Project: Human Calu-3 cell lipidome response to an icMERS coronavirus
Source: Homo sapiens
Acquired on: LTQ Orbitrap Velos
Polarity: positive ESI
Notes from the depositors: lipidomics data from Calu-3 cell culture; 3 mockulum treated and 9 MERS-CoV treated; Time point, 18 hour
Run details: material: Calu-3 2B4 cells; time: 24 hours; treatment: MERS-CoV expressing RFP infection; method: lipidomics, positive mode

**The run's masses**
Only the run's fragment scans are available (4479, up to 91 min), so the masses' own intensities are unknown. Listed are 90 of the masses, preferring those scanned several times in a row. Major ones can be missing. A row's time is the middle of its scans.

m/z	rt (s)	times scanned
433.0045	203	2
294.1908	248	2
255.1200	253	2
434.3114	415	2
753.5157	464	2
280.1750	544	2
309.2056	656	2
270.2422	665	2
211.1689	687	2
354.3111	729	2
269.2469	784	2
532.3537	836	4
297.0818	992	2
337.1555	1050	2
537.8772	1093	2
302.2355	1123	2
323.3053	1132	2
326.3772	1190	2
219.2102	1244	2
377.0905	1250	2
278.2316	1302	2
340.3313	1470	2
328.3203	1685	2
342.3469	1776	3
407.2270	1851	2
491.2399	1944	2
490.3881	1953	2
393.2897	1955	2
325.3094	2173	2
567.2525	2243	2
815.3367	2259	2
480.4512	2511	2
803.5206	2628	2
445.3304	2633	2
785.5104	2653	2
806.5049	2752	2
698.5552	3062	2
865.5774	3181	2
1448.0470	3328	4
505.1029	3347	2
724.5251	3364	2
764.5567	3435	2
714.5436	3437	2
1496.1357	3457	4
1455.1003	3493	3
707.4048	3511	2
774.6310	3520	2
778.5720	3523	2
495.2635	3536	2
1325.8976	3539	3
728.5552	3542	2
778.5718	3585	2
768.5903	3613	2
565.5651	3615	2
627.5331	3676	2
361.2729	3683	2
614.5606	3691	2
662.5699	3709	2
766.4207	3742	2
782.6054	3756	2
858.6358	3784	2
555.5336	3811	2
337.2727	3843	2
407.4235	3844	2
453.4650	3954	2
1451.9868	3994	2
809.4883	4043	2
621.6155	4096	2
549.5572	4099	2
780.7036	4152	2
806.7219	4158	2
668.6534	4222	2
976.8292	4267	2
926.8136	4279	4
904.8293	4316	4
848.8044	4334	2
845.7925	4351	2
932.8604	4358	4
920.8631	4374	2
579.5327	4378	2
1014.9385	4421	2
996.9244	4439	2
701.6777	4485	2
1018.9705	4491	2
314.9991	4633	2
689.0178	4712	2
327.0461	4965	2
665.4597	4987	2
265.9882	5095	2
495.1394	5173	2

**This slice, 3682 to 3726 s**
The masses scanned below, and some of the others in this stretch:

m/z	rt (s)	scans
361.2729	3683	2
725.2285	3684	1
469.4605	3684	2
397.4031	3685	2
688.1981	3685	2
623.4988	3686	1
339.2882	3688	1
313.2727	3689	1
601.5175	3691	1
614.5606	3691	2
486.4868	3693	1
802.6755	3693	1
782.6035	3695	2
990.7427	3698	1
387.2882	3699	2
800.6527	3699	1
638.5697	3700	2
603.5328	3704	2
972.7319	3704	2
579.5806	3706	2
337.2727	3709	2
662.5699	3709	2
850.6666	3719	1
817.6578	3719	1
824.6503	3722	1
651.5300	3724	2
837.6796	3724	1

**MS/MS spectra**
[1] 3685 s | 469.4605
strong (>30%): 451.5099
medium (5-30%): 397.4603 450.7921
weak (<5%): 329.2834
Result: Ion formula probably C30H61O3+. This scan alone may not settle the call. Much of the strong signal is not assigned to this ion.

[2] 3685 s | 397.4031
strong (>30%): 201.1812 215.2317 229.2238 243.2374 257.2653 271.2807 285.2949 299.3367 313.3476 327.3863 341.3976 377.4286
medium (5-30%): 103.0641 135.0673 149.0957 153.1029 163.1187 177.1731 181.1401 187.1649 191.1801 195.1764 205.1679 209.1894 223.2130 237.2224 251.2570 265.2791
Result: Ion formula probably C26H53O2+. Much of the strong signal is not assigned to this ion.

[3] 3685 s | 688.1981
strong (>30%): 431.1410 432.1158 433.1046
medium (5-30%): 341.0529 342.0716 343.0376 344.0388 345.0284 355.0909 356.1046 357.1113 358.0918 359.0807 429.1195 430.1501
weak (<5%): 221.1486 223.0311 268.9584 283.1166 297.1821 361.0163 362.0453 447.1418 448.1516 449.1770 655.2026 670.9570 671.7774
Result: Candidate ion formulas, none certain: C29H39NO16P+ 0.19.

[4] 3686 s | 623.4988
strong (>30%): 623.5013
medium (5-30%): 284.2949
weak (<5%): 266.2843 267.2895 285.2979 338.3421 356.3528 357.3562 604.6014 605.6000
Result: Ion formula probably C39H68NaO4+. This ion alone may not settle the call.

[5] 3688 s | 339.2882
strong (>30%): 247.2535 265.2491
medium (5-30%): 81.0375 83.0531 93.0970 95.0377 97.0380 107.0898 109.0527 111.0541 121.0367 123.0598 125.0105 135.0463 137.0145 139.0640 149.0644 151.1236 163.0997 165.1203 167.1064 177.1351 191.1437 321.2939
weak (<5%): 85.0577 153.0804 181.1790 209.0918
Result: Ion formula C21H39O3+; adduct and structure open. This scan alone may not settle the call. Much of the strong signal is not assigned to this ion.

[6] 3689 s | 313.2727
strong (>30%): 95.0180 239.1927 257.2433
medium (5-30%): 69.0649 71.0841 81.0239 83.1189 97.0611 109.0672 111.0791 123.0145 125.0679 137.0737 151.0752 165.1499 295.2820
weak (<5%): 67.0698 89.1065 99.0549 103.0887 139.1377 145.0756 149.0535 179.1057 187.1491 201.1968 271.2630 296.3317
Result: Ion formula probably C19H37O3+. This scan alone may not settle the call. Much of the strong signal is not assigned to this ion.

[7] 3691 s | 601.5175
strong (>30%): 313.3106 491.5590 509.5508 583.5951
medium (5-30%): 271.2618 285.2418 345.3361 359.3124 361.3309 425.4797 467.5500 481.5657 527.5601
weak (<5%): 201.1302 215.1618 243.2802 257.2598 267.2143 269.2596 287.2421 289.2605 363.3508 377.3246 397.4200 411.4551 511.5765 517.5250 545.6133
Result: Ion formula probably C39H69O4+. This scan alone may not settle the call. Much of the strong signal is not assigned to this ion.

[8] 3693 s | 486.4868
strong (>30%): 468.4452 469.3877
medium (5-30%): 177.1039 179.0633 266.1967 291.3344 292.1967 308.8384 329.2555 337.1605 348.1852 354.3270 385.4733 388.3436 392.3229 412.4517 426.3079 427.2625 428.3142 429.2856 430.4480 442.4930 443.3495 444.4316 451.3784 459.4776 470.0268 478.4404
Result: Ion formula probably C30H64NO3+. This scan alone may not settle the call.

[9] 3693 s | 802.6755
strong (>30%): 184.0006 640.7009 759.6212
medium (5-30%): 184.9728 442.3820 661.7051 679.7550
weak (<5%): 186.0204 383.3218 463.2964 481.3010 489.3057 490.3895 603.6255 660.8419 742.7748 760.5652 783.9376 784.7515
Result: Tentatively the lipid HexCer 40:0;O3 (C46H91NO9, [M+H]+). This scan alone may not settle the call. Estimated probability 0.65.
Fragment ions:
- 184.0006 C7H4O6+•

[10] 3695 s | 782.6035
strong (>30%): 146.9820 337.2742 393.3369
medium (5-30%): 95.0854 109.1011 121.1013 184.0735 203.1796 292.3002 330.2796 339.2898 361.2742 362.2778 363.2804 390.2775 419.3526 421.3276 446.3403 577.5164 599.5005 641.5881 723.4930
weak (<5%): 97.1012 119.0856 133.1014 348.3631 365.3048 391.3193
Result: Ion formula probably C45H85NO7P+. Estimated probability 0.88. Class: Glycerophospholipids. This scan alone may not settle the call.
Fragment ions:
- 95.0854 C7H11+
- 97.1012 C7H13+
- 109.1011 C8H13+
- 119.0856 C9H11+
- 121.1013 C9H13+
- 133.1014 C10H13+
- 184.0735 C5H15NO4P+
- 203.1796 C15H23+
- 292.3002 C20H38N+
- 330.2796 C22H36NO+
- 337.2742 C21H37O3+
- 339.2898 C21H39O3+
- 348.3631 C24H46N+
- 361.2742 C23H37O3+
- 365.3048 C23H41O3+
- 390.2775 C20H41NO4P+
- 393.3369 C25H45O3+
- 419.3526 C27H47O3+
- 446.3403 C24H49NO4P+
- 641.5881 C43H77O3+

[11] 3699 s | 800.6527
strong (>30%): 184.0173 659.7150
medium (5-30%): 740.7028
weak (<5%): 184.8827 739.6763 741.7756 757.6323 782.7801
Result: Ion formula probably C46H91NO7P+. This scan alone may not settle the call. Much of the strong signal is not assigned to this ion.

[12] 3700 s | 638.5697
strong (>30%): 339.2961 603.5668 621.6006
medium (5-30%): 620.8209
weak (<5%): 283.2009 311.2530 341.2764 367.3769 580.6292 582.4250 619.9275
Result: Ion formula probably C39H76NO5+. Much of the strong signal is not assigned to this ion.

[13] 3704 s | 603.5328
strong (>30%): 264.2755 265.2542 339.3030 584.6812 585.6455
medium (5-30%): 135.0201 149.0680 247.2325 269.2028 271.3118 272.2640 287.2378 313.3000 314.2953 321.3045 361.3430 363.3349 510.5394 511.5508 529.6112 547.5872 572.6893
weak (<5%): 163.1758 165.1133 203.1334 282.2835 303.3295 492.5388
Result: Ion formula probably C39H71O4+.

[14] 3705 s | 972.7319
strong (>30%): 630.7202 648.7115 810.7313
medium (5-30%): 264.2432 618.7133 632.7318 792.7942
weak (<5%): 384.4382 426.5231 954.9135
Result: Ion formula C54H102NO13+; adduct and structure open. This scan alone may not settle the call.

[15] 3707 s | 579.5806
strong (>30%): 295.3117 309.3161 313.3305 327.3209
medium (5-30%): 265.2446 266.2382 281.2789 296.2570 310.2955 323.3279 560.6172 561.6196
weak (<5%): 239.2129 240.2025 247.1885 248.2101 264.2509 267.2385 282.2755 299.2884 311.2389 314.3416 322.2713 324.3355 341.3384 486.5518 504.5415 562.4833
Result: Ion formula probably C37H75N2O2+. Estimated probability 0.80.
Fragment ions:
- 295.3117 C19H39N2+
- 309.3161 C21H41O+

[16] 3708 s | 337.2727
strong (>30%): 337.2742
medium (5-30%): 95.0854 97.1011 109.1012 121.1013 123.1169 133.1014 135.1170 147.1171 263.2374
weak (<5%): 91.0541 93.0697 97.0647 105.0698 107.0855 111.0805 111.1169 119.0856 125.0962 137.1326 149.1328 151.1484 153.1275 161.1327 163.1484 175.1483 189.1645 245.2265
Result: Probably MG 18:2, C21H38O4, as [M+H-H2O]+. Estimated probability 0.72.
Fragment ions:
- 91.0541 C7H7+
- 93.0697 C7H9+
- 95.0854 C7H11+
- 97.0647 C6H9O+
- 97.1011 C7H13+
- 105.0698 C8H9+
- 107.0855 C8H11+
- 109.1012 C8H13+
- 111.0805 C7H11O+
- 111.1169 C8H15+
- 119.0856 C9H11+
- 121.1013 C9H13+
- 123.1169 C9H15+
- 125.0962 C8H13O+
- 133.1014 C10H13+
- 135.1170 C10H15+
- 137.1326 C10H17+
- 147.1171 C11H15+
- 149.1328 C11H17+
- 151.1484 C11H19+
- 153.1275 C10H17O+
- 161.1327 C12H17+
- 163.1484 C12H19+
- 175.1483 C13H19+
- 189.1645 C14H21+
- 245.2265 C18H29+ (loss of C3H8O3)
- 263.2374 C18H31O+ (loss of C3H6O2)
- 337.2742 precursor

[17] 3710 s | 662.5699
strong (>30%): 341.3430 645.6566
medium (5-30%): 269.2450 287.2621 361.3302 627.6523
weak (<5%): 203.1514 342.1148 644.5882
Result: Ion formula probably C41H76NO5+.
Fragment ions:
- 287.2621 C20H33N+•
- 341.3430 C22H45O2+
- 361.3302 C21H45O4+

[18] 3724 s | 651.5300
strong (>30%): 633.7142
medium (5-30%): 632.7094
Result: Ion formula probably C41H72NaO4+. This ion alone may not settle the call.

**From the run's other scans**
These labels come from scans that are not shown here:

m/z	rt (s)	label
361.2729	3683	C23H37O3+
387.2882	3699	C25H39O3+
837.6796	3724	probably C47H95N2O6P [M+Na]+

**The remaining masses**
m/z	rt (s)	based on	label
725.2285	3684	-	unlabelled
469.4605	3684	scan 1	tentatively C30H61O3+ (the spectrum may be mixed)
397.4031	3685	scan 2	tentatively C26H53O2+ (the spectrum may be mixed)
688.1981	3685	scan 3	unlabelled
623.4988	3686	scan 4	tentatively C39H68NaO4+
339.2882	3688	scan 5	probably C21H39O3+ (the spectrum may be mixed)
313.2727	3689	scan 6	tentatively C19H37O3+ (the spectrum may be mixed)
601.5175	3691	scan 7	tentatively C39H69O4+ (the spectrum may be mixed)
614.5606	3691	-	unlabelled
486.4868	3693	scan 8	tentatively C30H64NO3+
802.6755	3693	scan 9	tentatively HexCer 40:0;O3, C46H91NO9 [M+H]+
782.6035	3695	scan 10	tentatively C45H85NO7P+
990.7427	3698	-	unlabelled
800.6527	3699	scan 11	tentatively C46H91NO7P+ (the spectrum may be mixed)
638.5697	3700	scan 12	tentatively C39H76NO5+ (the spectrum may be mixed)
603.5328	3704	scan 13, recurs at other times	tentatively C39H71O4+ (perhaps background, or a peak's tail)
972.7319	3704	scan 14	probably C54H102NO13+
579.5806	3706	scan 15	tentatively C37H75N2O2+
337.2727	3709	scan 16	likely MG 18:2, C21H38O4 [M+H-H2O]+
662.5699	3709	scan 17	tentatively C41H76NO5+
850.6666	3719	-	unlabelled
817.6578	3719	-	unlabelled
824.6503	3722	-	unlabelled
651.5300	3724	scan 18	tentatively C41H72NaO4+